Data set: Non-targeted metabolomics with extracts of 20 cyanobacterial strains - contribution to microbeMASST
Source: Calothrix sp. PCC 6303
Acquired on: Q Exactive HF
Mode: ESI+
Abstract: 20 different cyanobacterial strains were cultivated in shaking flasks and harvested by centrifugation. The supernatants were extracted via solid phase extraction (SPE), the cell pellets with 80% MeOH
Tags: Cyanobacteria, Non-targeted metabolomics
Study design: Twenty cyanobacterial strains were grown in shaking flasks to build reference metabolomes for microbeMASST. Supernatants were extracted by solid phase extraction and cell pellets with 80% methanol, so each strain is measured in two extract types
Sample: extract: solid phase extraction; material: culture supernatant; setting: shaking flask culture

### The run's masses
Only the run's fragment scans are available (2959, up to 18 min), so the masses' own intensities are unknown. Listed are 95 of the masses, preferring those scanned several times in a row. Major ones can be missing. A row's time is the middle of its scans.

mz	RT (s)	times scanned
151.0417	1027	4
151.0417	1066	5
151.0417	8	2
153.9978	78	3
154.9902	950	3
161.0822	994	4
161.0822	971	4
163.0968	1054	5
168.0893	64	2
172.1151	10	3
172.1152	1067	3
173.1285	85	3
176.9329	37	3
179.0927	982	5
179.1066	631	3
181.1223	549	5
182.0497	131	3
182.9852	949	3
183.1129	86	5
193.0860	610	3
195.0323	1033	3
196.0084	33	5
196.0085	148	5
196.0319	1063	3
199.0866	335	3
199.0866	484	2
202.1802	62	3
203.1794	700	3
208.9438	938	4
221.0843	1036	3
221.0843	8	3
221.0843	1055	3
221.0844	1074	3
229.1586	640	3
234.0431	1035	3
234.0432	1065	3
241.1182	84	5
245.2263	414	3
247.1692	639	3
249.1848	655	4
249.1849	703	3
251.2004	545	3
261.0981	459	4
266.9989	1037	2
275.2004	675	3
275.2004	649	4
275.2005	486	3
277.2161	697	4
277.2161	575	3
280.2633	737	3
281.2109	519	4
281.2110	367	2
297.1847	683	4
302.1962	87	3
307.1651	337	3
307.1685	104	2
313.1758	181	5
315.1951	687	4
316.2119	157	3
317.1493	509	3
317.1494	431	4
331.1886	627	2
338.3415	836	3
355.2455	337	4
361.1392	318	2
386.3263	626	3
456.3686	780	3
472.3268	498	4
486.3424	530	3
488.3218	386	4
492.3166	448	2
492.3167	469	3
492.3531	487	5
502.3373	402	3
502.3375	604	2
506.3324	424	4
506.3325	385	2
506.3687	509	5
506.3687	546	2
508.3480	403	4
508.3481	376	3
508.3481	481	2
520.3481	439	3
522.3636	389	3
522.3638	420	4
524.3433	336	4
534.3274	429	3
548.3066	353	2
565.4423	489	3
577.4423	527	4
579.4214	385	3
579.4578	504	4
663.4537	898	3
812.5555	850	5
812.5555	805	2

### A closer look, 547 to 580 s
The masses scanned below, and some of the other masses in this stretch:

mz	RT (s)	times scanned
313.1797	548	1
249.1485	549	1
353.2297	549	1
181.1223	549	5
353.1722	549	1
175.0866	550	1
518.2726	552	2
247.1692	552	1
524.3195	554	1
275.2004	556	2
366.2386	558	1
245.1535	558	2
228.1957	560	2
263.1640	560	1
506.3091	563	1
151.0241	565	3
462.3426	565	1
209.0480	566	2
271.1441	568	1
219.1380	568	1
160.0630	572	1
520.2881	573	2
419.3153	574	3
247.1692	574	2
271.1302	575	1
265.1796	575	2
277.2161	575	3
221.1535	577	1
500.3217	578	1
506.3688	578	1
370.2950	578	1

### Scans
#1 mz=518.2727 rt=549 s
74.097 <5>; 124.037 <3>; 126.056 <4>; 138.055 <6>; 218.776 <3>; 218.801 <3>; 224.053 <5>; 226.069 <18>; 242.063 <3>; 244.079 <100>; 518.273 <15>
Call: C26H41NNaO8+; most likely C26H41NO8 as [M+Na]+. No structure assigned. Likely class: Organooxygen compounds.
Fragment ions: 518.273 C26H41NNaO8+ precursor | 244.079 C8H15NNaO6+ | 226.069 C8H13NNaO5+ | 224.053 C8H11NNaO5+ | 138.055 C7H8NO2+ | 126.056 C6H8NO2+ | 74.097 C4H12N+
Possible structures for C26H41NO8 [M+Na]+ (probability): CC(=O)NC1C(OC2(C)CCC3(C)C(CCC4(C)C(C)=C(O)C(=O)CC43)C2)OC(CO)C(O)C1O (in silico): 7% | CC(=O)NC1C(OC2(C)CCC3C4(CCC5C(C)(C)CCCC53C(=O)O4)C2)OC(CO)C(O)C1O (in silico): 5% | other: 88%

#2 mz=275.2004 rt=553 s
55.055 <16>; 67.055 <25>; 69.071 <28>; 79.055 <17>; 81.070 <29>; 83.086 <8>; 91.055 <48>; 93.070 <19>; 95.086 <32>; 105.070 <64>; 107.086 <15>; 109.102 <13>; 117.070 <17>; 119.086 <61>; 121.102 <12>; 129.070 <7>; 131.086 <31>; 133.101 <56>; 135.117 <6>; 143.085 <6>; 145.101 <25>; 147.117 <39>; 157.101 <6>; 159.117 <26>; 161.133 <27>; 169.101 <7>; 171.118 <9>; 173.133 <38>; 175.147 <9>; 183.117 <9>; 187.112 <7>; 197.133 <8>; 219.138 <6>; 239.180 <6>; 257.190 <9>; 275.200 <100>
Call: The ion is C18H27O2+.
Fragment ions: 275.200 C18H27O2+ precursor | 257.190 C18H25O+ (H2O lost) | 239.180 C18H23+ (2 H2O lost) | 219.138 C14H19O2+ (C4H8 lost) | 197.133 C15H17+ | 187.112 C13H15O+ (C5H12O lost) | 173.133 C13H17+ | 171.118 C13H15+ | 161.133 C12H17+ | 159.117 C12H15+ | 157.101 C12H13+ | 147.117 C11H15+ | 145.101 C11H13+ | 143.085 C11H11+ | 135.117 C10H15+ | 133.101 C10H13+ | 131.086 C10H11+ | 129.070 C10H9+ | 121.102 C9H13+ | 119.086 C9H11+ | 117.070 C9H9+ | 109.102 C8H13+ | 107.086 C8H11+ | 105.070 C8H9+ | 95.086 C7H11+ | 93.070 C7H9+ | 91.055 C7H7+ | 83.086 C6H11+ | 81.070 C6H9+ | 79.055 C6H7+ | 69.071 C5H9+ | 67.055 C5H7+ | 55.055 C4H7+

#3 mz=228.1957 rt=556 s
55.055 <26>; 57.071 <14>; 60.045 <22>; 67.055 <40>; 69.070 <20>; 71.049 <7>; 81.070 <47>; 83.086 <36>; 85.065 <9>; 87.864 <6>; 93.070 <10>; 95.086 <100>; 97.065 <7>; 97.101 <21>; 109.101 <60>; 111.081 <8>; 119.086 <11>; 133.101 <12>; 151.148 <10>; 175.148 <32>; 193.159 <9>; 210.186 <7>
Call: The ion is C13H26NO2+.
Fragment ions: 210.186 C13H24NO+ (H2O lost) | 193.159 C13H21O+ (H2O + NH3 lost) | 175.148 C13H19+ (2 H2O + NH3 lost) | 151.148 C11H19+ (C2H7NO2 lost) | 133.101 C10H13+ | 119.086 C9H11+ | 111.081 C7H11O+ | 109.101 C8H13+ | 97.101 C7H13+ | 97.065 C6H9O+ | 95.086 C7H11+ | 93.070 C7H9+ | 85.065 C5H9O+ | 83.086 C6H11+ | 81.070 C6H9+ | 71.049 C4H7O+ | 69.070 C5H9+ | 67.055 C5H7+ | 60.045 C2H6NO+ | 57.071 C4H9+ | 55.055 C4H7+

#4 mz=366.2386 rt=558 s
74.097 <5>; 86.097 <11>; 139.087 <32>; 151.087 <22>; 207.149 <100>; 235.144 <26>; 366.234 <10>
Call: C19H32N3O4+; most likely C19H31N3O4 as [M+H]+. No structure assigned. Likely class: Carboxylic acids and derivatives.
Fragment ions: 235.144 C13H19N2O2+ | 207.149 C12H19N2O+ | 151.087 C8H11N2O+ | 139.087 C7H11N2O+ | 86.097 C5H12N+ | 74.097 C4H12N+

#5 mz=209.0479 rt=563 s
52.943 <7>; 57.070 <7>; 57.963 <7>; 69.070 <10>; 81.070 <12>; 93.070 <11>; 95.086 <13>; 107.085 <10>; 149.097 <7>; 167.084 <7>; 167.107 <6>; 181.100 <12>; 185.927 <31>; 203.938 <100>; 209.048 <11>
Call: Likely inorganic or metal-containing ion.

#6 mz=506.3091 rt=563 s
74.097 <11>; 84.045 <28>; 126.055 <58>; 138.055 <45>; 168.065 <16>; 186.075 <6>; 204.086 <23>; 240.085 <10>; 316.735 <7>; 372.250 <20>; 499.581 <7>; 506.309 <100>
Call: By mass alone: 168.065 C8H10NO3+, 138.055 C7H8NO2+, 126.055 C6H8NO2+, 84.045 C4H6NO+, 74.097 C4H12N+. Possible markers: 84.045 (glutamate or glutamine fragment). No formula scored well. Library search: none.

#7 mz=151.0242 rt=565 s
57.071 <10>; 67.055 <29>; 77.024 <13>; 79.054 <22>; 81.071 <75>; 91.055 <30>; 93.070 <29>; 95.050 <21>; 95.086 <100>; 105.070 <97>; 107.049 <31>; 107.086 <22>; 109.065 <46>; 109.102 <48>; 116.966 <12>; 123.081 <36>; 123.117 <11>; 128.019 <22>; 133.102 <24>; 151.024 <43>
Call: Mass differences fit C2H2O3 to 77.024. By mass alone: 77.024 C2H5O3+. No formula scored well. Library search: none.

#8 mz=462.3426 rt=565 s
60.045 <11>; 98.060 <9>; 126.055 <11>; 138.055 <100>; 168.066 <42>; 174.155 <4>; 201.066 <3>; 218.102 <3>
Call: Ion formula probably C24H48NO7+. Likely class: Organooxygen compounds.
Fragment ions: 168.066 C8H10NO3+ | 138.055 C7H8NO2+ | 126.055 C6H8NO2+ | 98.060 C5H8NO+ | 60.045 C2H6NO+

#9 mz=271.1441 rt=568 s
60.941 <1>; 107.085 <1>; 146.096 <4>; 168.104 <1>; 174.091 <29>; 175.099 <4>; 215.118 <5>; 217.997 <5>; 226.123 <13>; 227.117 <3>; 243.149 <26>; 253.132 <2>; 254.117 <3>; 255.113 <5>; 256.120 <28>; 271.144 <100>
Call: C16H19N2O2+; most likely C16H18N2O2 as [M+H]+. No structure assigned. Likely class: Indoles and derivatives.
Fragment ions: 271.144 C16H19N2O2+ precursor | 256.120 C15H16N2O2+• | 255.113 C15H15N2O2+ (CH4 lost) | 243.149 C15H19N2O+ (CO lost) | 226.123 C15H16NO+ (CH3NO lost) | 215.118 C13H15N2O+ (C3H4O lost) | 175.099 C11H13NO+• | 174.091 C11H12NO+ (C5H7NO lost) | 146.096 C10H12N+ | 107.085 C8H11+
Possible structures for C16H18N2O2 [M+H]+ (probability): CC1=C(C)C(=Cc2[nH]c3c(c2C)CCCC3=O)NC1=O: 7% | COc1ccc2[nH]c3c(c2c1)CCN1C(=O)CCC31C: 7% | 2-amino-1,4a,7,9-tetramethyl-4H-phenoxazin-3-one, CC1=C(N)C(=O)CC2(C)Oc3cc(C)cc(C)c3N=C12: 4% | other: 82%

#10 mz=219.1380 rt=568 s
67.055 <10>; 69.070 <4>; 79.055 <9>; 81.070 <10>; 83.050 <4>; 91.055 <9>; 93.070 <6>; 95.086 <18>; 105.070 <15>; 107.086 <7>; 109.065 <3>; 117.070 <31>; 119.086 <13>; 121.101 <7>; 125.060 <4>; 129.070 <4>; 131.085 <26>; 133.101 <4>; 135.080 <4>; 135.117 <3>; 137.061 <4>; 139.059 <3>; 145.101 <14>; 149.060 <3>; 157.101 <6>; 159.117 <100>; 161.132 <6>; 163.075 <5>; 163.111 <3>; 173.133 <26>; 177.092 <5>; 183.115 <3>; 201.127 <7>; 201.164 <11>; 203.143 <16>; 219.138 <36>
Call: The ion is C14H19O2+.
Fragment ions: 219.138 C14H19O2+ precursor | 201.127 C14H17O+ (H2O lost) | 177.092 C11H13O2+ (C3H6 lost) | 173.133 C13H17+ (CH2O2 lost) | 163.075 C10H11O2+ (C4H8 lost) | 161.132 C12H17+ (C2H2O2 lost) | 159.117 C12H15+ (C2H4O2 lost) | 157.101 C12H13+ (C2H6O2 lost) | 145.101 C11H13+ (C3H6O2 lost) | 131.085 C10H11+ (C4H8O2 lost) | 129.070 C10H9+ (C4H10O2 lost) | 125.060 C7H9O2+ (C7H10 lost) | 121.101 C9H13+ (C5H6O2 lost) | 119.086 C9H11+ | 117.070 C9H9+ | 107.086 C8H11+ | 105.070 C8H9+ | 95.086 C7H11+ | 93.070 C7H9+ | 91.055 C7H7+ | 83.050 C5H7O+ | 81.070 C6H9+ | 79.055 C6H7+ | 69.070 C5H9+ | 67.055 C5H7+

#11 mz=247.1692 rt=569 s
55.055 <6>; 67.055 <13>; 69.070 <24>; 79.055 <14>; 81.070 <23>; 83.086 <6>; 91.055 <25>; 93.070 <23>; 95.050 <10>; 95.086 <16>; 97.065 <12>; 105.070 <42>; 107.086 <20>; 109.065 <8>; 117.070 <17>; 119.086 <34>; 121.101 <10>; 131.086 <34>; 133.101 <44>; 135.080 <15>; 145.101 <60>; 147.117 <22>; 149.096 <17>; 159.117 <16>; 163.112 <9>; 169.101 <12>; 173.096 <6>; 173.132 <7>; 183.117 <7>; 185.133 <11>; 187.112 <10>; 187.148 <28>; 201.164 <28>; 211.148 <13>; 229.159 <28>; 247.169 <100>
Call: The ion is C16H23O2+.
Fragment ions: 247.169 C16H23O2+ precursor | 229.159 C16H21O+ (H2O lost) | 211.148 C16H19+ (2 H2O lost) | 201.164 C15H21+ (CH2O2 lost) | 187.148 C14H19+ (C2H4O2 lost) | 187.112 C13H15O+ (C3H8O lost) | 185.133 C14H17+ (C2H6O2 lost) | 183.117 C14H15+ | 173.132 C13H17+ (C3H6O2 lost) | 173.096 C12H13O+ (C4H10O lost) | 169.101 C13H13+ | 163.112 C11H15O+ (C5H8O lost) | 159.117 C12H15+ (C4H8O2 lost) | 149.096 C10H13O+ (C6H10O lost) | 147.117 C11H15+ | 145.101 C11H13+ | 135.080 C9H11O+ | 133.101 C10H13+ | 131.086 C10H11+ | 121.101 C9H13+ | 119.086 C9H11+ | 117.070 C9H9+ | 109.065 C7H9O+ | 107.086 C8H11+ | 105.070 C8H9+ | 97.065 C6H9O+ | 95.086 C7H11+ | 95.050 C6H7O+ | 93.070 C7H9+ | 91.055 C7H7+ | 83.086 C6H11+ | 81.070 C6H9+ | 79.055 C6H7+ | 69.070 C5H9+ | 67.055 C5H7+ | 55.055 C4H7+

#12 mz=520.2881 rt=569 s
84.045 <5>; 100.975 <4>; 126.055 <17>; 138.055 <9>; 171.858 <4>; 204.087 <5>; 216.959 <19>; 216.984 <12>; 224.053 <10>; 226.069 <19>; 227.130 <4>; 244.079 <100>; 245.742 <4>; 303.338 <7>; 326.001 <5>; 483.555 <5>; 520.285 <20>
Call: C26H43NNaO8+; most likely C26H43NO8 as [M+Na]+. No structure assigned. Likely class: Organooxygen compounds.
Fragment ions: 520.285 C26H43NNaO8+ precursor | 244.079 C8H15NNaO6+ | 226.069 C8H13NNaO5+ | 224.053 C8H11NNaO5+ | 204.087 C8H14NO5+ | 138.055 C7H8NO2+ | 126.055 C6H8NO2+ | 84.045 C4H6NO+

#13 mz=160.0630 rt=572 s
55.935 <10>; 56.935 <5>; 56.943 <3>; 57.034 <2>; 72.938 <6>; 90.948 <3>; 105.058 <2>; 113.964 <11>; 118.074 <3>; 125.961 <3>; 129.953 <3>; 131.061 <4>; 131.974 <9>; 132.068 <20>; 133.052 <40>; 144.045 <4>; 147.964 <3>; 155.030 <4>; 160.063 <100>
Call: Mass differences fit HCN to 133.052, CO to 132.068. By mass alone: 131.061 C8H7N2+. No formula scored well. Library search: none.

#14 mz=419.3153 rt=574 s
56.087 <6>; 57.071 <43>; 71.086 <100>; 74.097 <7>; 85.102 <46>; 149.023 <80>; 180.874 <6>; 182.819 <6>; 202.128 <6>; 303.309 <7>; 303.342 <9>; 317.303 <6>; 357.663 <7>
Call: By mass alone: 85.102 C6H13+, 74.097 C4H12N+. No formula scored well. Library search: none.

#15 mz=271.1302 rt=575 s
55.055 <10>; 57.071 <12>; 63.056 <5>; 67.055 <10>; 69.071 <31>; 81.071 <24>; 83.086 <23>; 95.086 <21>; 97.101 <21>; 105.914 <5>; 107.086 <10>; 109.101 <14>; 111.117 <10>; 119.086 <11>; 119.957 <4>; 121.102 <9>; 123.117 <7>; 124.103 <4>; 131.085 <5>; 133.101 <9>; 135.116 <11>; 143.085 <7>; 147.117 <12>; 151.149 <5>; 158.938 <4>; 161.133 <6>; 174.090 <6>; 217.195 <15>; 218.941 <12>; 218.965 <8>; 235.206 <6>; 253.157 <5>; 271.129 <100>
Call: By mass alone: 161.133 C12H17+, 151.149 C11H19+, 147.117 C11H15+, 133.101 C10H13+, 123.117 C9H15+, 121.102 C9H13+, 119.086 C9H11+, 111.117 C8H15+, 109.101 C8H13+, 107.086 C8H11+, 97.101 C7H13+, 95.086 C7H11+, 83.086 C6H11+, 67.055 C5H7+. No formula scored well. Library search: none.

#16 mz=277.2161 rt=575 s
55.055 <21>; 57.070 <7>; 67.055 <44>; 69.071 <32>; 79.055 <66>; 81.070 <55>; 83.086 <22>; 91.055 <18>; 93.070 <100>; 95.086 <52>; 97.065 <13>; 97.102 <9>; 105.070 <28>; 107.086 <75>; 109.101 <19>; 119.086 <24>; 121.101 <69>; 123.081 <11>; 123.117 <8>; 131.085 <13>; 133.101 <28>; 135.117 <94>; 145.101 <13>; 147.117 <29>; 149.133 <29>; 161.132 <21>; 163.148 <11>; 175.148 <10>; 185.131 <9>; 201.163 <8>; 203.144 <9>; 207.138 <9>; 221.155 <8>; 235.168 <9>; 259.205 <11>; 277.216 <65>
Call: The ion is C18H29O2+.
Fragment ions: 277.216 C18H29O2+ precursor | 259.205 C18H27O+ (H2O lost) | 221.155 C14H21O2+ (C4H8 lost) | 207.138 C13H19O2+ (C5H10 lost) | 203.144 C14H19O+ (C4H10O lost) | 175.148 C13H19+ | 163.148 C12H19+ | 161.132 C12H17+ | 149.133 C11H17+ | 147.117 C11H15+ | 145.101 C11H13+ | 135.117 C10H15+ | 133.101 C10H13+ | 131.085 C10H11+ | 123.117 C9H15+ | 123.081 C8H11O+ | 121.101 C9H13+ | 119.086 C9H11+ | 109.101 C8H13+ | 107.086 C8H11+ | 105.070 C8H9+ | 97.102 C7H13+ | 97.065 C6H9O+ | 95.086 C7H11+ | 93.070 C7H9+ | 91.055 C7H7+ | 83.086 C6H11+ | 81.070 C6H9+ | 79.055 C6H7+ | 69.071 C5H9+ | 67.055 C5H7+ | 57.070 C4H9+ | 55.055 C4H7+

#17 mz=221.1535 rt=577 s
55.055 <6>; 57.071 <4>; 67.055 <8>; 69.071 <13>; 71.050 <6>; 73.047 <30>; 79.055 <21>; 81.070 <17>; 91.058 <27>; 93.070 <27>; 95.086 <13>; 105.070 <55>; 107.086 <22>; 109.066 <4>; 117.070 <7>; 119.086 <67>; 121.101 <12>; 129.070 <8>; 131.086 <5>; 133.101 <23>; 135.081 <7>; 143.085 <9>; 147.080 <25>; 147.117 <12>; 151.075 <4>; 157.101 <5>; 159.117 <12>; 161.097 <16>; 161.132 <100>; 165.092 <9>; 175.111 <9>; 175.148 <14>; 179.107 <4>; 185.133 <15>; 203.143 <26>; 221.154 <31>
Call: C14H21O2+; most likely C14H20O2 as [M+H]+. No structure assigned.
Fragment ions: 221.154 C14H21O2+ precursor | 203.143 C14H19O+ (H2O lost) | 185.133 C14H17+ (2 H2O lost) | 175.148 C13H19+ (CH2O2 lost) | 175.111 C12H15O+ (C2H6O lost) | 165.092 C10H13O2+ (C4H8 lost) | 161.132 C12H17+ (C2H4O2 lost) | 161.097 C11H13O+ (C3H8O lost) | 159.117 C12H15+ (C2H6O2 lost) | 157.101 C12H13+ | 147.117 C11H15+ (C3H6O2 lost) | 147.080 C10H11O+ (C4H10O lost) | 143.085 C11H11+ | 135.081 C9H11O+ (C5H10O lost) | 133.101 C10H13+ (C4H8O2 lost) | 131.086 C10H11+ (C4H10O2 lost) | 121.101 C9H13+ | 119.086 C9H11+ | 117.070 C9H9+ | 107.086 C8H11+ | 105.070 C8H9+ | 95.086 C7H11+ | 93.070 C7H9+ | 81.070 C6H9+ | 79.055 C6H7+ | 71.050 C4H7O+ | 69.071 C5H9+ | 67.055 C5H7+ | 57.071 C4H9+ | 55.055 C4H7+

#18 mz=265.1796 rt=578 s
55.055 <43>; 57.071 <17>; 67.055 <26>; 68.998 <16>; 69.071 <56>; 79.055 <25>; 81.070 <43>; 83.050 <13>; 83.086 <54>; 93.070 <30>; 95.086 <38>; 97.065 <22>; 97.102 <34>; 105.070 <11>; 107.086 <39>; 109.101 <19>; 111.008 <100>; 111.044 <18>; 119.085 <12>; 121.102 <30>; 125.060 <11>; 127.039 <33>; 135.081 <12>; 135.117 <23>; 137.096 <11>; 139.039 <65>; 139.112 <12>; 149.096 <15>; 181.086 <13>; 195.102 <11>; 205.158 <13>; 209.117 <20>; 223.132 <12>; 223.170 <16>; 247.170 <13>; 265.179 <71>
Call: The ion is C16H25O3+.
Fragment ions: 265.179 C16H25O3+ precursor | 247.170 C16H23O2+ (H2O lost) | 223.170 C14H23O2+ (C2H2O lost) | 205.158 C14H21O+ (C2H4O2 lost) | 195.102 C11H15O3+ (C5H10 lost) | 181.086 C10H13O3+ (C6H12 lost) | 149.096 C10H13O+ | 139.112 C9H15O+ | 139.039 C7H7O3+ | 137.096 C9H13O+ | 135.117 C10H15+ | 135.081 C9H11O+ | 127.039 C6H7O3+ | 125.060 C7H9O2+ | 121.102 C9H13+ | 119.085 C9H11+ | 111.044 C6H7O2+ | 111.008 C5H3O3+ | 109.101 C8H13+ | 107.086 C8H11+ | 105.070 C8H9+ | 97.102 C7H13+ | 97.065 C6H9O+ | 95.086 C7H11+ | 93.070 C7H9+ | 83.086 C6H11+ | 83.050 C5H7O+ | 81.070 C6H9+ | 79.055 C6H7+ | 69.071 C5H9+ | 68.998 C3HO2+ | 67.055 C5H7+ | 57.071 C4H9+ | 55.055 C4H7+
Possible structures for C16H24O3 [M+H]+ (probability): 4-hydroxy-6-undec-10-enylpyran-2-one, C=CCCCCCCCCCc1cc(O)cc(=O)o1: 15% | other: 85%

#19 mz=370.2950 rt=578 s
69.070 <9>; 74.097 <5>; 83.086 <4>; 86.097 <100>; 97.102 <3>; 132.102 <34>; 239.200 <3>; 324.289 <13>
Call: Level 3: related to FA 14:1 amide of leucine, with +CH2O (+30.0106 Da). Formula C21H39NO4, [M+H]+.
Fragment ions: 324.289 C20H38NO2+ (CH2O2 lost) | 132.102 C6H14NO2+ | 97.102 C7H13+ | 86.097 C5H12N+ | 83.086 C6H11+ | 69.070 C5H9+

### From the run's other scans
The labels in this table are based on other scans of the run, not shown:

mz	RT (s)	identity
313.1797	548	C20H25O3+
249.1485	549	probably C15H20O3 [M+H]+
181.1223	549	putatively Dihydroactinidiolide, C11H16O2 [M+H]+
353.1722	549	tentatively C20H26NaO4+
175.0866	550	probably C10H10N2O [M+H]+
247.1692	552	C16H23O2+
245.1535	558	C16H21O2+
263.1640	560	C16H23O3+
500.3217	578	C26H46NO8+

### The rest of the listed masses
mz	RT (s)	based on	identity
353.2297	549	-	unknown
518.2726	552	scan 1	probably C26H41NO8 [M+Na]+
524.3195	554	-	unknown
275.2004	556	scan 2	C18H27O2+
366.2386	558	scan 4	probably C19H31N3O4 [M+H]+
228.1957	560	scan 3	C13H26NO2+
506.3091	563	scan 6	unknown
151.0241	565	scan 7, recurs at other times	unknown (perhaps background, or a peak's tail)
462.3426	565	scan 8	tentatively C24H48NO7+
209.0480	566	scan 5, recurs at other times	probably an inorganic or metal-containing ion (perhaps background, or a peak's tail)
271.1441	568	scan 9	probably C16H18N2O2 [M+H]+
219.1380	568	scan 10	C14H19O2+
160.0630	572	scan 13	unknown
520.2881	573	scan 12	probably C26H43NO8 [M+Na]+
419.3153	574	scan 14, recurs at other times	unknown (perhaps background, or a peak's tail)
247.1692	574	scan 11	C16H23O2+
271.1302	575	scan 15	unknown
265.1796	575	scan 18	C16H25O3+
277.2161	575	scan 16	C18H29O2+
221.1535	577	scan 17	probably C14H20O2 [M+H]+
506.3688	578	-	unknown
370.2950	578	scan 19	probably C21H39NO4 [M+H]+